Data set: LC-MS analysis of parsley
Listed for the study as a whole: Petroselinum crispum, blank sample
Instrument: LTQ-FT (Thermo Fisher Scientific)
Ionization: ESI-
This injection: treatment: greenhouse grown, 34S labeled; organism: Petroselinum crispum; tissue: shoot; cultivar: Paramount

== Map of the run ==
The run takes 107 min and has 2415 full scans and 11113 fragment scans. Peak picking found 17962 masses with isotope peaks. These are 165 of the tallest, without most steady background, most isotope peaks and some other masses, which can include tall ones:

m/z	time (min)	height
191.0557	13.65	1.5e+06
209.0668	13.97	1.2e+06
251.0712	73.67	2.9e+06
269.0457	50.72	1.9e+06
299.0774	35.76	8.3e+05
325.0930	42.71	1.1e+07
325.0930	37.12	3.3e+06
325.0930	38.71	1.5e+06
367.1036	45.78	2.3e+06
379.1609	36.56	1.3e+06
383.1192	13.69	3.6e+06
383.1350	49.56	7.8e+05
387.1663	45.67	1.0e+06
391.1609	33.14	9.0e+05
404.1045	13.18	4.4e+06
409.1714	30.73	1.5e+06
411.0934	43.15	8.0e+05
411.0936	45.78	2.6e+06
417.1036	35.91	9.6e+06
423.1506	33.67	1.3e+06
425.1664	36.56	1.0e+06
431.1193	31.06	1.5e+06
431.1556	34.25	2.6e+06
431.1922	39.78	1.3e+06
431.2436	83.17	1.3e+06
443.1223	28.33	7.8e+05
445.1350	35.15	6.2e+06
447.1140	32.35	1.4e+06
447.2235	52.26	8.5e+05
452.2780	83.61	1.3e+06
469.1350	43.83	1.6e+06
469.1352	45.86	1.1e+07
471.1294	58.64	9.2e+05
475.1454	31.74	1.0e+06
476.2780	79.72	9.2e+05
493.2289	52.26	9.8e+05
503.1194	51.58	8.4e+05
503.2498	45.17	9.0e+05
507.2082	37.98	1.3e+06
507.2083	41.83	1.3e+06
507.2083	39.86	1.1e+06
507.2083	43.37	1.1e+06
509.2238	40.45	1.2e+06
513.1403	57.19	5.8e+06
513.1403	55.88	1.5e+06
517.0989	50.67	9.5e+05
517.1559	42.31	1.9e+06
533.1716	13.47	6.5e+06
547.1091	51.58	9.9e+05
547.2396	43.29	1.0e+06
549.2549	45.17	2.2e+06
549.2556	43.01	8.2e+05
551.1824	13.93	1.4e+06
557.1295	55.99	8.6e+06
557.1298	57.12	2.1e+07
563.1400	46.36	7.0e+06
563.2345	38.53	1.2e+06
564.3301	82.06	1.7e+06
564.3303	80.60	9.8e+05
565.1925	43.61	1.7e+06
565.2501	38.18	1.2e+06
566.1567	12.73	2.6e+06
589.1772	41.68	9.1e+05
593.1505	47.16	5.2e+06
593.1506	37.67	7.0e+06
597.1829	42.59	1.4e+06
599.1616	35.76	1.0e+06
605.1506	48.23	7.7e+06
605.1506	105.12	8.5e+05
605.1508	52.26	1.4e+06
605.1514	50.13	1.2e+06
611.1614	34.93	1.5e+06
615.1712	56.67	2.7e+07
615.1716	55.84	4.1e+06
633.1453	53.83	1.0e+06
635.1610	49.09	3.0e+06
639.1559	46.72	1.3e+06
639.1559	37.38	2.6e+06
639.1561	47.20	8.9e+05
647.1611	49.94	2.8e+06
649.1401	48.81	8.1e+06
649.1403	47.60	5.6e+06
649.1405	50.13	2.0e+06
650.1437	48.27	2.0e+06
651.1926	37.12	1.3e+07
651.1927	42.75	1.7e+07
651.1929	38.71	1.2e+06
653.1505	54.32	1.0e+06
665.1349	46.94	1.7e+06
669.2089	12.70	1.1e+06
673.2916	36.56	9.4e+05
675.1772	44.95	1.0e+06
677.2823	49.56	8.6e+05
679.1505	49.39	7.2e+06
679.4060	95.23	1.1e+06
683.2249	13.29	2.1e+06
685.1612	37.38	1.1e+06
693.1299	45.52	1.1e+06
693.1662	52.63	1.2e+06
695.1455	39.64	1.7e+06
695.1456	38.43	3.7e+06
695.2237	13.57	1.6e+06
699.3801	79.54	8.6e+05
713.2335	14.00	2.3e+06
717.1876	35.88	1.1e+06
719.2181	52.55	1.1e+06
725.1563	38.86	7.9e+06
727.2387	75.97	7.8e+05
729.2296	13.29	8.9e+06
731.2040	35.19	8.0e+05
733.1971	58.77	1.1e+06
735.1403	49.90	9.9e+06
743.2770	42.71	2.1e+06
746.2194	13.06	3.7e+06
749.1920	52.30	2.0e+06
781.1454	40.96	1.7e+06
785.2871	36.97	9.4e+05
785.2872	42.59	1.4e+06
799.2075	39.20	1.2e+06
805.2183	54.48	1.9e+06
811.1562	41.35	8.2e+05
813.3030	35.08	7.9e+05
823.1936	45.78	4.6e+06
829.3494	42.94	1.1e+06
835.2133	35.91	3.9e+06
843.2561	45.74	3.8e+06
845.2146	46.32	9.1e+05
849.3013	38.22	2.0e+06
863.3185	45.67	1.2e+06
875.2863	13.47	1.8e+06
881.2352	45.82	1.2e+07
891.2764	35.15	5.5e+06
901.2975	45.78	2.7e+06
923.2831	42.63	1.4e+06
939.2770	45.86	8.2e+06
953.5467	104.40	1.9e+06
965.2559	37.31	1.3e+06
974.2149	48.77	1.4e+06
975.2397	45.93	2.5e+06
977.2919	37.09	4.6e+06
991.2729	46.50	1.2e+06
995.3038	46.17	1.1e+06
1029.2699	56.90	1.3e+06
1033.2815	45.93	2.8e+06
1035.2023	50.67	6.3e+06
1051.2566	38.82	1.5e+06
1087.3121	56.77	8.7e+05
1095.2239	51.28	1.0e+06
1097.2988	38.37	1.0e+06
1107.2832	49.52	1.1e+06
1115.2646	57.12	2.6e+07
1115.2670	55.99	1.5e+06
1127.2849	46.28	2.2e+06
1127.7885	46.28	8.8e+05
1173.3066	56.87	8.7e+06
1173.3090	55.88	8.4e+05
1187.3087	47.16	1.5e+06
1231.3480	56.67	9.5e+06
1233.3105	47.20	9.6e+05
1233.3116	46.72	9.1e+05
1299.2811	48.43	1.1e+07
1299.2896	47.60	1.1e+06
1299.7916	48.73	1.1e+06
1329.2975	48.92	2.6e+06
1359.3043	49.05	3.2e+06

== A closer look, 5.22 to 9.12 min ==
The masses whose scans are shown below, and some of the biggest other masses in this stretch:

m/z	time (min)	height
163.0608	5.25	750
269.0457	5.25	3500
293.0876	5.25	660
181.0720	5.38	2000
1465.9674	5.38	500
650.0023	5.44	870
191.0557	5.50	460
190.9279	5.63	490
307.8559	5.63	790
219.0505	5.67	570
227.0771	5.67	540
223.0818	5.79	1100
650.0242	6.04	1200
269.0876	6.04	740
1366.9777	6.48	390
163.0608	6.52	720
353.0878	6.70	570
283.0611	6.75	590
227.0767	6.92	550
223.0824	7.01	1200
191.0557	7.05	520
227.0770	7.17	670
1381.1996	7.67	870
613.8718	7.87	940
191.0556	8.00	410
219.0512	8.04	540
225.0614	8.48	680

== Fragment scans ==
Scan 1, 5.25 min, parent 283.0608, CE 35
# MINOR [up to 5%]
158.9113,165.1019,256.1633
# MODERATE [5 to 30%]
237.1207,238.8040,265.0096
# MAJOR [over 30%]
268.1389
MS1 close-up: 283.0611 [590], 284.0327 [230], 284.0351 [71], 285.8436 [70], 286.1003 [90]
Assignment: Ion formula probably C16H11O5-. Some main peaks are unassigned, so the spectrum may be mixed.

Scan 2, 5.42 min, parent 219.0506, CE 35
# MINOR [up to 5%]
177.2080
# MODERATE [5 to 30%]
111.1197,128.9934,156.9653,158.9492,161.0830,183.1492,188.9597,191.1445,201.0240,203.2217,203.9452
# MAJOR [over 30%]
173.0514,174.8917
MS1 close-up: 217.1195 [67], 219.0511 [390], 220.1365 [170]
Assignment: Ion formula probably C8H11O7-. This scan alone may not settle the call. Some main peaks are unassigned, so the spectrum may be mixed.

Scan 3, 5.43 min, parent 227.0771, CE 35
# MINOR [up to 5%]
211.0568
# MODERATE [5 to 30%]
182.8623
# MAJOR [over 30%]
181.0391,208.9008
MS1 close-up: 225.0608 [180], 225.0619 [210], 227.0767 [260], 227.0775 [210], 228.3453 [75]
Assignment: Ion formula probably C7H15O8-. This ion alone may not settle the call. Some main peaks are unassigned, so the spectrum may be mixed.

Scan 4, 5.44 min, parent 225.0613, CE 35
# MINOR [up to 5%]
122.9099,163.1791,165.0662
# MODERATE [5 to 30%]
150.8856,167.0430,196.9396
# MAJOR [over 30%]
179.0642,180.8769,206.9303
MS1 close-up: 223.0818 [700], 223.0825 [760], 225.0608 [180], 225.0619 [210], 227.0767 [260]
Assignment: Ion formula C7H13O8-; adduct and structure open. This scan alone may not settle the call. Some main peaks are unassigned, so the spectrum may be mixed.

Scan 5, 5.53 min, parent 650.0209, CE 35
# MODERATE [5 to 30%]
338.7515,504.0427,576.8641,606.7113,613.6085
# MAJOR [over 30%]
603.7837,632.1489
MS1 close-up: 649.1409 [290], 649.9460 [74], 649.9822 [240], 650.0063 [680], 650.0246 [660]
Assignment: Likely inorganic or metal-containing ion. The spectrum may be mixed.

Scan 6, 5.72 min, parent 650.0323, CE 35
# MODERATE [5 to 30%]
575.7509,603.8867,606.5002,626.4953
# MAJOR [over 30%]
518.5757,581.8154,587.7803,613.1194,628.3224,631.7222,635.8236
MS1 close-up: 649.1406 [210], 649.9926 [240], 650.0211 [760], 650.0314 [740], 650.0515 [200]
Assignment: Likely inorganic or metal-containing ion. The spectrum may be mixed.

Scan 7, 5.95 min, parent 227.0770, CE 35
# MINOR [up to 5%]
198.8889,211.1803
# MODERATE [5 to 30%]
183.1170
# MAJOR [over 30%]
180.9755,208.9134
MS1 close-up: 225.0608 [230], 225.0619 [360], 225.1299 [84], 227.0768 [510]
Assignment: Ion formula probably C7H15O8-. This ion alone may not settle the call. Some main peaks are unassigned, so the spectrum may be mixed.

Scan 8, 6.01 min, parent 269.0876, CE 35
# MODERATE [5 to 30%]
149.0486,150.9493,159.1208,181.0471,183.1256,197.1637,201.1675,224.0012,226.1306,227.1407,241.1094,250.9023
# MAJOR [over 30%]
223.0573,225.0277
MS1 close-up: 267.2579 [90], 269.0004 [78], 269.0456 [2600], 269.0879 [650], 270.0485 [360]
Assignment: Ion formula probably C9H17O9-. This ion alone may not settle the call. Some main peaks are unassigned, so the spectrum may be mixed. The spectrum may be mixed.

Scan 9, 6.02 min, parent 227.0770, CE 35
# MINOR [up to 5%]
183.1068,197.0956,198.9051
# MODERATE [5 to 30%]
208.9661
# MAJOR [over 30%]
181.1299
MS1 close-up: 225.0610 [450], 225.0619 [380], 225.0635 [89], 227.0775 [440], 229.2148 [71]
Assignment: Ion formula probably C7H15O8-. This ion alone may not settle the call. Some main peaks are unassigned, so the spectrum may be mixed.

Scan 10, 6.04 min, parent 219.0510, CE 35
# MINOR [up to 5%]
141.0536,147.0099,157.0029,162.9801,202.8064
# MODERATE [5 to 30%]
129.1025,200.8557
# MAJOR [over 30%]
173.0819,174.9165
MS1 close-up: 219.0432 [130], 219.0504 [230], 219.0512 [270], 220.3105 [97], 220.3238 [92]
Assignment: Ion formula probably C8H11O7-. Some main peaks are unassigned, so the spectrum may be mixed. The spectrum may be mixed.

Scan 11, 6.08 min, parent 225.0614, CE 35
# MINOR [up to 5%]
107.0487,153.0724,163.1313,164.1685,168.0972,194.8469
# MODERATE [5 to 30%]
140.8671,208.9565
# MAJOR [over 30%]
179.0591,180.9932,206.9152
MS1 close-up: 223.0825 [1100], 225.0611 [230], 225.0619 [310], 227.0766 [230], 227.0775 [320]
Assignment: Ion formula probably C7H13O8-.

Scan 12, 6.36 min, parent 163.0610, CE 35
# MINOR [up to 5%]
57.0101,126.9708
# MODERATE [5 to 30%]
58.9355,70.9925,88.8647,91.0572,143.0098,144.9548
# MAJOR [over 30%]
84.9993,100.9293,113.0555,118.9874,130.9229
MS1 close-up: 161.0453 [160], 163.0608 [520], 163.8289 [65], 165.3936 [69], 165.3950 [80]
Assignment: Ion formula probably C6H11O5-. Some main peaks are unassigned, so the spectrum may be mixed.

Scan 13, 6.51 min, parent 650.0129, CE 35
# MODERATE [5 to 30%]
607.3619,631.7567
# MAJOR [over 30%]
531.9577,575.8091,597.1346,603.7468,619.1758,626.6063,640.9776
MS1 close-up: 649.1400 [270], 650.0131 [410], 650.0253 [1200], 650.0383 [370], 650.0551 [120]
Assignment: Likely inorganic or metal-containing ion. The spectrum may be mixed.

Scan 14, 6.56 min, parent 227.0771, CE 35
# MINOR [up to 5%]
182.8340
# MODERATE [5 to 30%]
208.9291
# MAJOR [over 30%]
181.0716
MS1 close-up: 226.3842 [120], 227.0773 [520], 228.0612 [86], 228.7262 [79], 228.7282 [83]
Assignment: Ion formula C7H15O8-; adduct and structure open.
Fragment ions:
181.0716 C6H13O6- (loss of CH2O2)

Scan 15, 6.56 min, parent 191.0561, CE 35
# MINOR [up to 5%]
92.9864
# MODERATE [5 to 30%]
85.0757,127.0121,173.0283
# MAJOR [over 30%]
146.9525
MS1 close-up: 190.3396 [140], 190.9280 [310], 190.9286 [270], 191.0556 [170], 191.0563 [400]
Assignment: Ion formula probably C7H11O6-. Some main peaks are unassigned, so the spectrum may be mixed. The spectrum may be mixed.

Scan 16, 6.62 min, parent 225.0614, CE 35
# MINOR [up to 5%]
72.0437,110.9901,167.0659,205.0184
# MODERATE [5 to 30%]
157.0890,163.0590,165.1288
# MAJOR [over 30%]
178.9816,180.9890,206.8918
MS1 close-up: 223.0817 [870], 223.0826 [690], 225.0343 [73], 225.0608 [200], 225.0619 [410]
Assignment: Ion formula probably C7H13O8-. This scan alone may not settle the call. Some main peaks are unassigned, so the spectrum may be mixed.

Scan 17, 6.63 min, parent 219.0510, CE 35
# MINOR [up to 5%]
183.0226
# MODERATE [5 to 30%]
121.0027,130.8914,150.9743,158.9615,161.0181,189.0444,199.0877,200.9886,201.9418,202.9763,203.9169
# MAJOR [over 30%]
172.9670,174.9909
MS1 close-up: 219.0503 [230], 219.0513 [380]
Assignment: Ion formula probably C8H11O7-. This scan alone may not settle the call. Some main peaks are unassigned, so the spectrum may be mixed.

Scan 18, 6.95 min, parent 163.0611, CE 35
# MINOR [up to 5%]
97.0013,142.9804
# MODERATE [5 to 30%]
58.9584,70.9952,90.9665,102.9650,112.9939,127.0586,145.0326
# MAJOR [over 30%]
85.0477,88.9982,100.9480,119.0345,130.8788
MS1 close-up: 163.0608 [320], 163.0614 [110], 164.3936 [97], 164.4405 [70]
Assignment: Ion formula probably C6H11O5-. Some main peaks are unassigned, so the spectrum may be mixed.

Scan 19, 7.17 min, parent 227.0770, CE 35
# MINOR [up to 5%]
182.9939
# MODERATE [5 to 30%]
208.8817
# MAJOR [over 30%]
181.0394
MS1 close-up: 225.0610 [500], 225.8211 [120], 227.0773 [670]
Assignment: Ion formula probably C7H15O8-. This scan alone may not settle the call. Some main peaks are unassigned, so the spectrum may be mixed.

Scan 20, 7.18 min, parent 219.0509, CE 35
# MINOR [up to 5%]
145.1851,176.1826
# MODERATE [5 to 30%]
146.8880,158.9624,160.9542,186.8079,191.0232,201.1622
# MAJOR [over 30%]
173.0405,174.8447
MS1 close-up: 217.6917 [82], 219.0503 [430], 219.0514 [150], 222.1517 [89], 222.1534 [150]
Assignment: Ion formula probably C8H11O7-. Some main peaks are unassigned, so the spectrum may be mixed.

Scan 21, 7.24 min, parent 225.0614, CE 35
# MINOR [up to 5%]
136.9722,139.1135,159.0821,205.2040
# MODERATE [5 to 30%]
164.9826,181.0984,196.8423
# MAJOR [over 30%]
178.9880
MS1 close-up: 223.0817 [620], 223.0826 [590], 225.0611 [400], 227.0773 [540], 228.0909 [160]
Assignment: Ion formula probably C7H13O8-. Some main peaks are unassigned, so the spectrum may be mixed.

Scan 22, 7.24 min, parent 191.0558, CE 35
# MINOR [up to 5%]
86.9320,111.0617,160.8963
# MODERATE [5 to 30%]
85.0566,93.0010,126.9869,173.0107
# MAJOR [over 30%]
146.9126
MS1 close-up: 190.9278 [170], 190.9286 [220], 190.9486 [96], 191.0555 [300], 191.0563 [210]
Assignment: Ion formula probably C7H11O6-. This scan alone may not settle the call. Some main peaks are unassigned, so the spectrum may be mixed. The spectrum may be mixed.

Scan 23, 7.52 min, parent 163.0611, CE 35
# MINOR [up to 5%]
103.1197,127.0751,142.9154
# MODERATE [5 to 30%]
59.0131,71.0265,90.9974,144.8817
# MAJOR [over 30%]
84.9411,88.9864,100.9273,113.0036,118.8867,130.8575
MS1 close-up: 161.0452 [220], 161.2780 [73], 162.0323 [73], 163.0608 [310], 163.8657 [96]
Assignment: Ion formula probably C6H11O5-. Some main peaks are unassigned, so the spectrum may be mixed.

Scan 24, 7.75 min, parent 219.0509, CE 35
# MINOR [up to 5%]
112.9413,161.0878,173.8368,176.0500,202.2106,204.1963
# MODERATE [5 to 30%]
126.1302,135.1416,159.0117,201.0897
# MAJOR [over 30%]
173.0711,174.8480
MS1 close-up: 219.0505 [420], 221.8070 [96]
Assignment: Ion formula probably C8H11O7-. This scan alone may not settle the call. Some main peaks are unassigned, so the spectrum may be mixed.

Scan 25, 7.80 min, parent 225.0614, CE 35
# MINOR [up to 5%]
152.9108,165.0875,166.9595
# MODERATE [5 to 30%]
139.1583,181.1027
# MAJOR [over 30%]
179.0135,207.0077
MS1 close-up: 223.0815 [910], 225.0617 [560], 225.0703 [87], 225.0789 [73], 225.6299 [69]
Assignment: Ion formula probably C7H13O8-. This ion alone may not settle the call. Some main peaks are unassigned, so the spectrum may be mixed.

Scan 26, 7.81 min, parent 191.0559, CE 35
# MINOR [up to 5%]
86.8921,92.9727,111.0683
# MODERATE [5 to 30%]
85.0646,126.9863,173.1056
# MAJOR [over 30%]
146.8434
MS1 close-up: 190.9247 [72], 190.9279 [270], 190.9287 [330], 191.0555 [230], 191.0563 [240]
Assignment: Ion formula probably C7H11O6-. This scan alone may not settle the call. Some main peaks are unassigned, so the spectrum may be mixed. The spectrum may be mixed.

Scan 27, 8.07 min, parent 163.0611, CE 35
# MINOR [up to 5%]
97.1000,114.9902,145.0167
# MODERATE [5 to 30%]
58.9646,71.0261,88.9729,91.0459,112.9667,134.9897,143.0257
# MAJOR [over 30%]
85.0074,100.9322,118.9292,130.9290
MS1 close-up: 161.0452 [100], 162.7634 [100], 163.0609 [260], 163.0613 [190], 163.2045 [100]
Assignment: Ion formula probably C6H11O5-. Some main peaks are unassigned, so the spectrum may be mixed. The spectrum may be mixed.

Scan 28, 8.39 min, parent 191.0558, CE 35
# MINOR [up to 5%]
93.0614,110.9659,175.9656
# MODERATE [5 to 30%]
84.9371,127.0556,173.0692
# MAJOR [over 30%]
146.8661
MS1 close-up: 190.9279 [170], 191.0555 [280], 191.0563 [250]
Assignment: Ion formula probably C7H11O6-. This scan alone may not settle the call. Some main peaks are unassigned, so the spectrum may be mixed. The spectrum may be mixed.

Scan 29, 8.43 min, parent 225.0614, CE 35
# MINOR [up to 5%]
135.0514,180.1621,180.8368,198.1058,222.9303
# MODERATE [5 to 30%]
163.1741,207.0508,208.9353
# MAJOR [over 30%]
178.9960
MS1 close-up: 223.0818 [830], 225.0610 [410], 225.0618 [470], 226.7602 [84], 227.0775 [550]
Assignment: Ion formula probably C7H13O8-. Some main peaks are unassigned, so the spectrum may be mixed.

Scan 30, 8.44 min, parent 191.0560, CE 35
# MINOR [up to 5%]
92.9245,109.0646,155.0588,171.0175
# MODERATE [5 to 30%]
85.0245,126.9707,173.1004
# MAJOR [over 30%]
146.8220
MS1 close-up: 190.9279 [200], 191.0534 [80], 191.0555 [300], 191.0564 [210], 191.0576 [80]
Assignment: Ion formula probably C7H11O6-. Some main peaks are unassigned, so the spectrum may be mixed. The spectrum may be mixed.

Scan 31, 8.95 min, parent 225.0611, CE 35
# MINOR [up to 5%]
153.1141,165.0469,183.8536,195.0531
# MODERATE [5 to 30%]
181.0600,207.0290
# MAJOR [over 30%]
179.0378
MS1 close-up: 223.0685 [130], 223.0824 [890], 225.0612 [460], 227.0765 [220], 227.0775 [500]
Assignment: Ion formula probably C7H13O8-. This scan alone may not settle the call. Some main peaks are unassigned, so the spectrum may be mixed.

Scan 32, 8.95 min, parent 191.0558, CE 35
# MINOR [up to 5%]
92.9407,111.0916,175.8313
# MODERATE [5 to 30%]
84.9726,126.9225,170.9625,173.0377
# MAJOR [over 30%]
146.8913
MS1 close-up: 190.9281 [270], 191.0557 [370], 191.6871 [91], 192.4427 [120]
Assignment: Ion formula probably C7H11O6-. Some main peaks are unassigned, so the spectrum may be mixed.

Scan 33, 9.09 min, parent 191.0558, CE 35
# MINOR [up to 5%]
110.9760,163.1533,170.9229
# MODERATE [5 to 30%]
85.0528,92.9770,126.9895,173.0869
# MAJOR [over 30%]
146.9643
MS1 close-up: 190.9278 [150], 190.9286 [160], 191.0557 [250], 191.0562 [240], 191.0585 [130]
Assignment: Ion formula probably C7H11O6-. This scan alone may not settle the call. Some main peaks are unassigned, so the spectrum may be mixed. The spectrum may be mixed.

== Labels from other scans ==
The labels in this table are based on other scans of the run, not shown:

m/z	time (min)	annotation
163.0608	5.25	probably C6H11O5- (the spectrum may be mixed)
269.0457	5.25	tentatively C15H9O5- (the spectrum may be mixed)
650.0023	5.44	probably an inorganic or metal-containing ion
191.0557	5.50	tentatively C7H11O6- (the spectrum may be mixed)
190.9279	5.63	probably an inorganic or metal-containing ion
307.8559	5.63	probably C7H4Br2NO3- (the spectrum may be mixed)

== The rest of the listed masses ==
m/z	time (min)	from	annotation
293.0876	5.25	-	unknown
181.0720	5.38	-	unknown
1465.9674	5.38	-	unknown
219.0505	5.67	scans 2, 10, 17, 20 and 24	tentatively C8H11O7- (the spectrum may be mixed)
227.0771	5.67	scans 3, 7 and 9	tentatively C7H15O8- (the spectrum may be mixed)
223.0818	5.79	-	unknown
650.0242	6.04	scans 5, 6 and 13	probably an inorganic or metal-containing ion
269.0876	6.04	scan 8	tentatively C9H17O9- (the spectrum may be mixed)
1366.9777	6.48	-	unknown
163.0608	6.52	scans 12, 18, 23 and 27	tentatively C6H11O5- (the spectrum may be mixed)
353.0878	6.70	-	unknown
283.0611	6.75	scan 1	tentatively C16H11O5- (the spectrum may be mixed)
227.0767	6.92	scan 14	C7H15O8-
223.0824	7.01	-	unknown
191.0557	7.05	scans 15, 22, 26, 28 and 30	tentatively C7H11O6- (the spectrum may be mixed)
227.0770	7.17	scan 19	tentatively C7H15O8- (the spectrum may be mixed)
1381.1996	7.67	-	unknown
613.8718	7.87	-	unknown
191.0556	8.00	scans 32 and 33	tentatively C7H11O6- (the spectrum may be mixed)
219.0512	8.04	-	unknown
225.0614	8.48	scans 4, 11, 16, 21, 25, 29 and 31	probably C7H13O8- (the spectrum may be mixed)